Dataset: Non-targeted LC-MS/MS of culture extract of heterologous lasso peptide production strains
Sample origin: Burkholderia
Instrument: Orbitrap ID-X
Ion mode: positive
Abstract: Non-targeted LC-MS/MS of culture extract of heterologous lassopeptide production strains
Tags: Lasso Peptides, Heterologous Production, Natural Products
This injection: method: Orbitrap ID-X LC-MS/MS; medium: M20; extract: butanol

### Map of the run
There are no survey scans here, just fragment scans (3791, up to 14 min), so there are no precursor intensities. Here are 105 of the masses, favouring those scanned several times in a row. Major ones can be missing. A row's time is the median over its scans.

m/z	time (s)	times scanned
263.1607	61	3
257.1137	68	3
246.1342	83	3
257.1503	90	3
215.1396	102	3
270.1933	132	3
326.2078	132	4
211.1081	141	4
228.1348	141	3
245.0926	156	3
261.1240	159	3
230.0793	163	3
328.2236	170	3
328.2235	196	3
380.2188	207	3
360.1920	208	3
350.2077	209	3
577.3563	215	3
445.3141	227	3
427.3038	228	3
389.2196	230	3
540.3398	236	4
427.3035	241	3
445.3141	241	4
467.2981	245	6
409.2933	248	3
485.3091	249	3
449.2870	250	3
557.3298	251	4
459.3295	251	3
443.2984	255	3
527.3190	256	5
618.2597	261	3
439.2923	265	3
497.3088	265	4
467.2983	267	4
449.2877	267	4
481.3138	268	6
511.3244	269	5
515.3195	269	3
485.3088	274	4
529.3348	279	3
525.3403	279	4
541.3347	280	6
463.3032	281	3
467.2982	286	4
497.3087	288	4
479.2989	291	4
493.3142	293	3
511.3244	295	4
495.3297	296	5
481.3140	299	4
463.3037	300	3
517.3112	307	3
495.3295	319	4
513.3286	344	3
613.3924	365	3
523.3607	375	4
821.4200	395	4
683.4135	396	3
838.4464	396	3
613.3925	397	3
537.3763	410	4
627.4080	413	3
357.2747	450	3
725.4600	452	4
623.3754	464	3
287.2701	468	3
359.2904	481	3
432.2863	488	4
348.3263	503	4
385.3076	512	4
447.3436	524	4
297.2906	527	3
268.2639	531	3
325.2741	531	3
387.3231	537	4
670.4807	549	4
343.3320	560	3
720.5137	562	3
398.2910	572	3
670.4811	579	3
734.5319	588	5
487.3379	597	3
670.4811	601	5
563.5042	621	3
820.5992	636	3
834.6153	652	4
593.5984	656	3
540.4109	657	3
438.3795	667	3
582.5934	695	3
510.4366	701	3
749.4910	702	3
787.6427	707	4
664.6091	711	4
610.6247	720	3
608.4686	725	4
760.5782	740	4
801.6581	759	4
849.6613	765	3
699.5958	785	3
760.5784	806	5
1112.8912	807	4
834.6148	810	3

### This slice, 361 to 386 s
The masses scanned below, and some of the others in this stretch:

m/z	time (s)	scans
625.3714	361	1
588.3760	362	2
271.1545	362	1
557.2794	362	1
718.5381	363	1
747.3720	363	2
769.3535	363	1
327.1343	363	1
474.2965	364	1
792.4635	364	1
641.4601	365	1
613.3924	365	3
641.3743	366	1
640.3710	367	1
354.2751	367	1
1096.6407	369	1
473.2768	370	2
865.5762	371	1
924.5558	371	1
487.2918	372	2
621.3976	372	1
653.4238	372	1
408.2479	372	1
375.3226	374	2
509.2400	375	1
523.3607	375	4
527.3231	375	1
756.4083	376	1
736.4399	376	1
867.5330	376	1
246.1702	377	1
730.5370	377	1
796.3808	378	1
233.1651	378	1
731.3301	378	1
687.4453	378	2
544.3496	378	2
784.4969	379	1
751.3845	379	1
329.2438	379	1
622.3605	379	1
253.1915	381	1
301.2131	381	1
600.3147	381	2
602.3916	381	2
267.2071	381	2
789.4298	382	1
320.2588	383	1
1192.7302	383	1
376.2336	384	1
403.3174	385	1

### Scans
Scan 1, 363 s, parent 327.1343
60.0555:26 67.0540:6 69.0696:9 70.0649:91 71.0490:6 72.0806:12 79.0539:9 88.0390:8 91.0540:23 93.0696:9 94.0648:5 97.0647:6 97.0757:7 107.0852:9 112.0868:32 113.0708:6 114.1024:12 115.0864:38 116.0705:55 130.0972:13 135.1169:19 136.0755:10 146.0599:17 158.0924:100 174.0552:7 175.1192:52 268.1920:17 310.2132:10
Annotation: Small ions: 158.0924 C6H12N3O2+, 136.0755 C8H10NO+, 135.1169 C10H15+, 130.0972 C5H12N3O+, 116.0705 C5H10NO2+, 115.0864 C5H11N2O+, 114.1024 C5H12N3+, 113.0708 C5H9N2O+, 112.0868 C5H10N3+, 107.0852 C8H11+, 97.0757 C5H9N2+, 97.0647 C6H9O+, 94.0648 C6H8N+, 93.0696 C7H9+, 91.0540 C7H7+, 88.0390 C3H6NO2+, 79.0539 C6H7+, 72.0806 C4H10N+, 71.0490 C4H7O+, 70.0649 C4H8N+, 69.0696 C5H9+, 67.0540 C5H7+. Often a marker: 91.0540 (benzyl or tropylium), 70.0649 (proline immonium); isomers are possible.

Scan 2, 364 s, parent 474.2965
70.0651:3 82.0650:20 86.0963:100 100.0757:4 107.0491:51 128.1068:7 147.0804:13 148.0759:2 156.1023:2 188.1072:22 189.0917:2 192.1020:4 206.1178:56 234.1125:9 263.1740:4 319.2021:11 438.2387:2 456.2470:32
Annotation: Tentative composition C26H40N3O5+. Confidence 0.50.
Fragment ions: 82.0650 C5H8N+ | 86.0963 C5H12N+ | 100.0757 C5H10NO+ | 107.0491 C7H7O+ | 128.1068 C7H14NO+ | 147.0804 C10H11O+ | 188.1072 C12H14NO+ | 206.1178 C12H16NO2+ | 234.1125 C13H16NO3+ | 319.2021 C18H27N2O3+

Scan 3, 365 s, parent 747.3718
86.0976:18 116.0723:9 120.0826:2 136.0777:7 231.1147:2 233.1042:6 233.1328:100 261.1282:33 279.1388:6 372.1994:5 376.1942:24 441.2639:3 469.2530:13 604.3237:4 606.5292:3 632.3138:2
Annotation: C39H51N6O9+; most likely C39H50N6O9 as [M+H]+. No structure assigned. Confidence 0.97. Class: Polypeptides.
Fragment ions: 233.1042 C11H13N4O2+ | 233.1328 C18H17+ | 261.1282 C19H17O+ | 279.1388 C19H19O2+
Possible structures for C39H50N6O9 [M+H]+ (probability): 0.18 CC(C)CC(NC(=O)C(Cc1ccccc1)NC(=O)C1CCC(=O)N1)C(=O)N1CCCC1C(=O)NC(Cc1ccc(O)cc1)C(=O)N1CCCC1C(=O)O (in silico) | 0.82 something else

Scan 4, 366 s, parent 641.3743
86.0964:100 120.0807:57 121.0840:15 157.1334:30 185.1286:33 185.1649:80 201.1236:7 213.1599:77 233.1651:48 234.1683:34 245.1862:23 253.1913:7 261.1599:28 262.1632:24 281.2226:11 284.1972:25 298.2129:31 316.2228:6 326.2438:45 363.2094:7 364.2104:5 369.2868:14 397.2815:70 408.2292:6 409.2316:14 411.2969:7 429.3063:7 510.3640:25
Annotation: C34H50N5O7+; most likely C34H49N5O7 as [M+H]+. No structure assigned. What was isolated is the M+1 isotope of that ion. Confidence 0.70.

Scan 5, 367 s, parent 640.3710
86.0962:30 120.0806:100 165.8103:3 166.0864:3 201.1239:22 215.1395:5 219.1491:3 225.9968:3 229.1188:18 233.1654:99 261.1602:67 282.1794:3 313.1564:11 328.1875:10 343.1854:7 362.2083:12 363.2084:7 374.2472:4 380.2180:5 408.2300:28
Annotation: C34H50N5O7+; most likely C34H49N5O7 as [M+H]+. No structure assigned. Confidence 0.79.
Fragment ions: 86.0962 C5H12N+ | 120.0806 C8H10N+ | 201.1239 C9H17N2O3+ | 215.1395 C10H19N2O3+ | 229.1188 C10H17N2O4+ | 233.1654 C14H21N2O+ | 261.1602 C15H21N2O2+ | 313.1564 C21H19N3+• | 328.1875 C15H26N3O5+ | 343.1854 C16H27N2O6+ | 362.2083 C19H28N3O4+ | 380.2180 C19H30N3O5+
Possible structures for C34H49N5O7 [M+H]+ (probability): 0.07 CCC(C)C(NC(=O)C(N)Cc1ccccc1)C(=O)NC(C(=O)NC(CC(C)C)C(=O)NC(Cc1ccccc1)C(=O)O)C(C)O (in silico) | 0.04 CCC(C)C(N)C(=O)NC(Cc1ccccc1)C(=O)NC(CC(C)C)C(=O)NC(C(=O)NC(Cc1ccccc1)C(=O)O)C(C)O (in silico) | 0.03 CCC(C)C(NC(=O)C(CC(C)C)NC(=O)C(N)Cc1ccccc1)C(=O)NC(Cc1ccccc1)C(=O)NC(C(=O)O)C(C)O (in silico) | 0.86 something else

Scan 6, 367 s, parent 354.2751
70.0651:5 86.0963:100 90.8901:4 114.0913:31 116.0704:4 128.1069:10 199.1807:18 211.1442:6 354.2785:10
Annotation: C19H36N3O3+; most likely C19H35N3O3 as [M+H]+. No structure assigned. Confidence 0.71.
Fragment ions: 70.0651 C4H8N+ | 86.0963 C5H12N+ | 114.0913 C6H12NO+ | 128.1069 C7H14NO+ | 199.1807 C11H23N2O+ | 211.1442 C11H19N2O2+ | 354.2785 precursor

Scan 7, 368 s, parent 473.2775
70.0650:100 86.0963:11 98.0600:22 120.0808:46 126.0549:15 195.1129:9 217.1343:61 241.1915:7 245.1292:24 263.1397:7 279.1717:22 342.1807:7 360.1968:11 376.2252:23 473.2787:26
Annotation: C25H37N4O5+; most likely C25H36N4O5 as [M+H]+. No structure assigned. Confidence 1.00. Class: Polypeptides.
Fragment ions: 70.0650 C4H8N+ | 86.0963 C5H12N+ | 98.0600 C5H8NO+ | 120.0808 C8H10N+ | 126.0549 C6H8NO2+ | 195.1129 C10H15N2O2+ | 217.1343 C13H17N2O+ | 241.1915 C13H25N2O2+ | 245.1292 C14H17N2O2+ | 263.1397 C14H19N2O3+ | 342.1807 C19H24N3O3+ | 360.1968 C24H26NO2+ | 473.2787 precursor
Possible structures for C25H36N4O5 [M+H]+ (probability): 0.16 CC(C)CC(NC(=O)C(Cc1ccccc1)NC(=O)C1CCCN1C(=O)C1CCCN1)C(=O)O (in silico) | 0.07 CCC(C)C(NC(=O)C(Cc1ccccc1)NC(=O)C1CCCN1C(=O)C1CCCN1)C(=O)O (in silico) | 0.77 something else

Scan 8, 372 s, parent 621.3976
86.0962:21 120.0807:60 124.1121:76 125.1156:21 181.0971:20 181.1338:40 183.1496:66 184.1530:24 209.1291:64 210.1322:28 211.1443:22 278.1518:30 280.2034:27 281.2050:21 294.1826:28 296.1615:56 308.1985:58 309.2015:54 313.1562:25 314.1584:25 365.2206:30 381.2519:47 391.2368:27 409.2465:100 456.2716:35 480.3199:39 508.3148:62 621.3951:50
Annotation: Small ions: 124.1121 C8H14N+, 120.0807 C8H10N+, 86.0962 C5H12N+. Often a marker: 120.0807 (phenylalanine immonium), 86.0962 (leucine or isoleucine immonium); isomers are possible.

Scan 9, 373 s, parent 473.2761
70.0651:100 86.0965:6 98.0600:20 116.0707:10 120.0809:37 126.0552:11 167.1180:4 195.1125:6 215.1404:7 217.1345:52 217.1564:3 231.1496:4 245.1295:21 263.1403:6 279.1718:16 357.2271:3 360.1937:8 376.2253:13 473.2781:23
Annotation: C25H37N4O5+; most likely C25H36N4O5 as [M+H]+. No structure assigned. Confidence 1.00. Class: Polypeptides.
Fragment ions: 70.0651 C4H8N+ | 86.0965 C5H12N+ | 98.0600 C5H8NO+ | 116.0707 C5H10NO2+ | 120.0809 C8H10N+ | 126.0552 C6H8NO2+ | 195.1125 C10H15N2O2+ | 217.1345 C13H17N2O+ | 245.1295 C14H17N2O2+ | 279.1718 C18H21N3+• | 473.2781 precursor
Possible structures for C25H36N4O5 [M+H]+ (probability): 0.16 CC(C)CC(NC(=O)C(Cc1ccccc1)NC(=O)C1CCCN1C(=O)C1CCCN1)C(=O)O (in silico) | 0.07 CCC(C)C(NC(=O)C(Cc1ccccc1)NC(=O)C1CCCN1C(=O)C1CCCN1)C(=O)O (in silico) | 0.77 something else

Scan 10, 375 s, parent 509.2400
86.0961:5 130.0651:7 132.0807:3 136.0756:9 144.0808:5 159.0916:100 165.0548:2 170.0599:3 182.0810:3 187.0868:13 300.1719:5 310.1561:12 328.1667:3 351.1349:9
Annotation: C27H33N4O6+; most likely C27H32N4O6 as [M+H]+. No structure assigned. Confidence 0.76.
Fragment ions: 86.0961 C5H12N+ | 130.0651 C9H8N+ | 136.0756 C8H10NO+ | 144.0808 C10H10N+ | 159.0916 C10H11N2+ | 187.0868 C11H11N2O+ | 351.1349 C20H19N2O4+

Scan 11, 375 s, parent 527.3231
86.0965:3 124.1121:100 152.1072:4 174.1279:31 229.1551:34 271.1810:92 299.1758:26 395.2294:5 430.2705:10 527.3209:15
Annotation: Tentative composition C29H43N4O5+. Confidence 0.68.
Fragment ions: 124.1121 C8H14N+ | 174.1279 C12H16N+ | 229.1551 C11H21N2O3+ | 271.1810 C17H23N2O+ | 299.1758 C18H23N2O2+ | 395.2294 C19H31N4O5+ | 430.2705 C24H36N3O4+ | 527.3209 precursor

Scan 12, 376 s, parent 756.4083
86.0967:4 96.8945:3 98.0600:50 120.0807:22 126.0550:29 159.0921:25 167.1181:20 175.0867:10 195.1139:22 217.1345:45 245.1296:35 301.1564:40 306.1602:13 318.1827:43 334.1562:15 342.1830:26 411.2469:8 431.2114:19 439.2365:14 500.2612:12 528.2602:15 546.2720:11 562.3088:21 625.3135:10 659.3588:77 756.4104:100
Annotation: Tentative composition C41H54N7O7+. Confidence 0.83.
Fragment ions: 86.0967 C5H12N+ | 98.0600 C5H8NO+ | 120.0807 C8H10N+ | 126.0550 C6H8NO2+ | 159.0921 C10H11N2+ | 167.1181 C9H15N2O+ | 175.0867 C10H11N2O+ | 217.1345 C13H17N2O+ | 245.1296 C14H17N2O2+ | 301.1564 C20H19N3+• | 306.1602 C19H20N3O+ | 411.2469 C19H33N5O5+• | 431.2114 C30H27N2O+ | 500.2612 C24H34N7O5+ | 528.2602 C30H34N5O4+ | 546.2720 C30H36N5O5+ | 756.4104 precursor
Possible structures for C41H53N7O7 [M+H]+ (probability): 0.11 CC(C)CC(NC(=O)C(Cc1ccccc1)NC(=O)C1CCCN1C(=O)C1CCCN1)C(=O)N1CCCC1C(=O)NC(Cc1c[nH]c2ccccc12)C(=O)O (in silico) | 0.89 something else

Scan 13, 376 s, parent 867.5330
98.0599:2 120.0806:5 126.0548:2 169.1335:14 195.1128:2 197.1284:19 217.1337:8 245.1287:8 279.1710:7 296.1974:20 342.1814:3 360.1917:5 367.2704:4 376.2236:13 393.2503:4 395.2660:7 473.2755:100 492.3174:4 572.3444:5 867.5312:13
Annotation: Tentative composition C45H71N8O9+. Confidence 0.66.
Fragment ions: 120.0806 C8H10N+ | 169.1335 C9H17N2O+ | 197.1284 C10H17N2O2+ | 217.1337 C13H17N2O+ | 245.1287 C14H17N2O2+ | 279.1710 C15H23N2O3+ | 296.1974 C15H26N3O3+ | 572.3444 C30H46N5O6+ | 867.5312 precursor

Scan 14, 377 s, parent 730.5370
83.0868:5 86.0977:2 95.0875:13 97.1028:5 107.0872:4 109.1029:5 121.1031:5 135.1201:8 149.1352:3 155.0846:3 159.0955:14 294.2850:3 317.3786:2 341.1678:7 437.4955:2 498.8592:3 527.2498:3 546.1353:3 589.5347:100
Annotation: Ion formula C40H77NO8P+; adduct and structure open. Confidence 0.96. Class: Glycerophospholipids.

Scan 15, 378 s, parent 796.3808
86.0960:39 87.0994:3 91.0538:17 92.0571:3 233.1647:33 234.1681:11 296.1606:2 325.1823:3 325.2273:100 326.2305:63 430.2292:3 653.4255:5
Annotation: Small ions: 91.0538 C7H7+, 86.0960 C5H12N+. Often a marker: 91.0538 (benzyl or tropylium), 86.0960 (leucine or isoleucine immonium); isomers are possible.

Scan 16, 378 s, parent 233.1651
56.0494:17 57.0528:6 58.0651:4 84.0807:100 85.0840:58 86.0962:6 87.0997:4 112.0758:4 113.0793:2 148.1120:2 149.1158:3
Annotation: C14H21N2O+; most likely C14H20N2O as [M+H]+. No structure assigned. Confidence 0.96.
Fragment ions: 56.0494 C3H6N+ | 84.0807 C5H10N+ | 86.0962 C5H12N+

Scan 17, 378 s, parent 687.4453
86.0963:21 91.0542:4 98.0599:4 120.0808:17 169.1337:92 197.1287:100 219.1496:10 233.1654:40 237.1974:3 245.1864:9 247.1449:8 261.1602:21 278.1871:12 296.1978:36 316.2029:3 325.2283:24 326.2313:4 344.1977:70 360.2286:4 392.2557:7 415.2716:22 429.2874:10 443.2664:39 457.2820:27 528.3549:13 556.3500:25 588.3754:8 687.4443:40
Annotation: C36H59N6O7+; most likely C36H58N6O7 as [M+H]+. No structure assigned. Confidence 1.00. Class: Polypeptides.
Fragment ions: 86.0963 C5H12N+ | 91.0542 C7H7+ | 120.0808 C8H10N+ | 169.1337 C9H17N2O+ | 197.1287 C10H17N2O2+ | 219.1496 C13H19N2O+ | 233.1654 C14H21N2O+ | 245.1864 C12H25N2O3+ | 247.1449 C14H19N2O2+ | 261.1602 C15H21N2O2+ | 278.1871 C15H24N3O2+ | 296.1978 C15H26N3O3+ | 325.2283 C21H29N2O+ | 344.1977 C19H26N3O3+ | 360.2286 C20H30N3O3+ | 443.2664 C24H35N4O4+ | 457.2820 C25H37N4O4+ | 528.3549 C29H46N5O4+ | 556.3500 C30H46N5O5+ | 588.3754 C31H50N5O6+ | 687.4443 precursor

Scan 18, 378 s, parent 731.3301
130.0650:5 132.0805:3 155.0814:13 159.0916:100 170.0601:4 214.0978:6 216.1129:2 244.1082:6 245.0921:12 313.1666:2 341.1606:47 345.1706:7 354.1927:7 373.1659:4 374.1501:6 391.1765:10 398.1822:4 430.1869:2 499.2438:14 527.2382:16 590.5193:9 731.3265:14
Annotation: Candidate ion formulas, none certain: C40H51N4O5S2+ 0.23. Small ions: 159.0916 C10H11N2+, 155.0814 C7H11N2O2+. Often a marker: 159.0916 (tryptophan immonium); isomers are possible.

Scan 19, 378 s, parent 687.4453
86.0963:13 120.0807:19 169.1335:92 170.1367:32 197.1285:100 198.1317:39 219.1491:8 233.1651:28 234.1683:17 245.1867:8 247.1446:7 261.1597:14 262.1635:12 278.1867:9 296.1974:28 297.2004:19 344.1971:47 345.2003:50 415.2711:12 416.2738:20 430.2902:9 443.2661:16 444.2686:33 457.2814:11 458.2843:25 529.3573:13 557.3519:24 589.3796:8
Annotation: Tentative composition C36H59N6O7+. Confidence 0.75.
Fragment ions: 86.0963 C5H12N+ | 120.0807 C8H10N+ | 169.1335 C9H17N2O+ | 197.1285 C10H17N2O2+ | 219.1491 C13H19N2O+ | 233.1651 C14H21N2O+ | 245.1867 C12H25N2O3+ | 247.1446 C14H19N2O2+ | 261.1597 C15H21N2O2+ | 278.1867 C15H24N3O2+ | 296.1974 C15H26N3O3+ | 344.1971 C19H26N3O3+ | 345.2003 C14H27N5O5+• | 415.2711 C23H35N4O3+ | 430.2902 C21H40N3O6+ | 443.2661 C24H35N4O4+ | 457.2814 C25H37N4O4+ | 529.3573 C26H49N4O7+

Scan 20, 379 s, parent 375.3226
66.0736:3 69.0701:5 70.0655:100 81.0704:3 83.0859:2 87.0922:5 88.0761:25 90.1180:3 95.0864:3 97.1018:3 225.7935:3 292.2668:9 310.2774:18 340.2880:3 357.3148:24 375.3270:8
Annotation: C20H43N2O4+; most likely C20H42N2O4 as [M+H]+. No structure assigned. Confidence 0.96.
Fragment ions: 69.0701 C5H9+ | 70.0655 C4H8N+ | 87.0922 C4H11N2+ | 88.0761 C4H10NO+

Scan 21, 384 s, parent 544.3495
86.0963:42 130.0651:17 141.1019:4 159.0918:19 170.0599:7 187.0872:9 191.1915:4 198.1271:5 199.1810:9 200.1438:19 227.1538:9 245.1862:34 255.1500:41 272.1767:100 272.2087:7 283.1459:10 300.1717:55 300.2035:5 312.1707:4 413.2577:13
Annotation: C29H46N5O5+; most likely C29H45N5O5 as [M+H]+. No structure assigned. Confidence 0.95.
Fragment ions: 86.0963 C5H12N+ | 130.0651 C9H8N+ | 159.0918 C10H11N2+ | 170.0599 C11H8NO+ | 187.0872 C11H11N2O+ | 198.1271 C14H16N+ | 199.1810 C11H23N2O+ | 200.1438 C14H18N+ | 227.1538 C15H19N2+ | 245.1862 C12H25N2O3+ | 255.1500 C16H19N2O+ | 272.1767 C16H22N3O+ | 272.2087 C12H26N5O2+ | 300.2035 C13H26N5O3+ | 413.2577 C28H33N2O+

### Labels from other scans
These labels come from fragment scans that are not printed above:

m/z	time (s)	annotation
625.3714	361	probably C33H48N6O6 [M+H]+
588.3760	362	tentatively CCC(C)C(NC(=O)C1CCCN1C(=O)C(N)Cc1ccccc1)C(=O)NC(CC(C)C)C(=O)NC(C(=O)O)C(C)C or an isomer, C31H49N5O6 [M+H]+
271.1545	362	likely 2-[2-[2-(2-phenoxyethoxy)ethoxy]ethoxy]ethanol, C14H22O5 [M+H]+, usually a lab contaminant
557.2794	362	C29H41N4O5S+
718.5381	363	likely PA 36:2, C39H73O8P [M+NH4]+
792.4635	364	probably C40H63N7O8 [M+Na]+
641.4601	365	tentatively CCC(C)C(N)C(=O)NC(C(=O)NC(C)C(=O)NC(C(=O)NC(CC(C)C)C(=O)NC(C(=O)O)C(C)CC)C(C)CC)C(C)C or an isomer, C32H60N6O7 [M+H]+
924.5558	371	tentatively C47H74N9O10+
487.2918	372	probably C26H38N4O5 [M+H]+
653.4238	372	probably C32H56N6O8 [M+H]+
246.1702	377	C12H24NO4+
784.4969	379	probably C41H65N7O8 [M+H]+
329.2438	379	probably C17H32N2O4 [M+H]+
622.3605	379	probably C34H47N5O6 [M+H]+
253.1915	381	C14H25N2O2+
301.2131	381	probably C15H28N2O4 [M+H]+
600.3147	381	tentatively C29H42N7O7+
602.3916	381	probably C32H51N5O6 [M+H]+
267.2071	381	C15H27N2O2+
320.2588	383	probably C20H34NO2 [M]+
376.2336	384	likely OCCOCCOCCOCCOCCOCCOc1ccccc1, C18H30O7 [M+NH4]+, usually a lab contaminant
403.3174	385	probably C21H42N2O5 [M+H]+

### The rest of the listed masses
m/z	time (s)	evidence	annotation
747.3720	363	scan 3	probably C39H50N6O9 [M+H]+
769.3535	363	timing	probably [M+Na]+ of the molecule that gives 747.3720 (C39H50N6O9)
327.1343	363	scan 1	unlabelled
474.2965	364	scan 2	tentatively C26H40N3O5+
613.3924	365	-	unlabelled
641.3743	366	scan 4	perhaps an isotope peak of C34H50N5O7+
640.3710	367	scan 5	probably C34H49N5O7 [M+H]+
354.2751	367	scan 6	probably C19H35N3O3 [M+H]+
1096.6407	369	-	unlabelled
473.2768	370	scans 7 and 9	probably C25H36N4O5 [M+H]+
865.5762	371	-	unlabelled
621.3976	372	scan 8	unlabelled
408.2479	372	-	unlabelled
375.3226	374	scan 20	probably C20H42N2O4 [M+H]+
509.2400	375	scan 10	probably C27H32N4O6 [M+H]+
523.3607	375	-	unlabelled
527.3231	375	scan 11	tentatively C29H43N4O5+
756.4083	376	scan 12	tentatively C41H54N7O7+
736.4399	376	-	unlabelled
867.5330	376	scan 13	tentatively C45H71N8O9+
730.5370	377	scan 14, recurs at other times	C40H77NO8P+ (perhaps background, or a peak's tail)
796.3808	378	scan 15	unlabelled
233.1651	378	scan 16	probably C14H20N2O [M+H]+
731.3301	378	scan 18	unlabelled
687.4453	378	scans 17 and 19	probably C36H58N6O7 [M+H]+
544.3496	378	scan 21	probably C29H45N5O5 [M+H]+
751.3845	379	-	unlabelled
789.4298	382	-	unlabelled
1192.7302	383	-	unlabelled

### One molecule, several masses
- At 363 s, 2 masses probably come from one molecule, C39H50N6O9: 747.3720 [M+H]+ and 769.3535 [M+Na]+.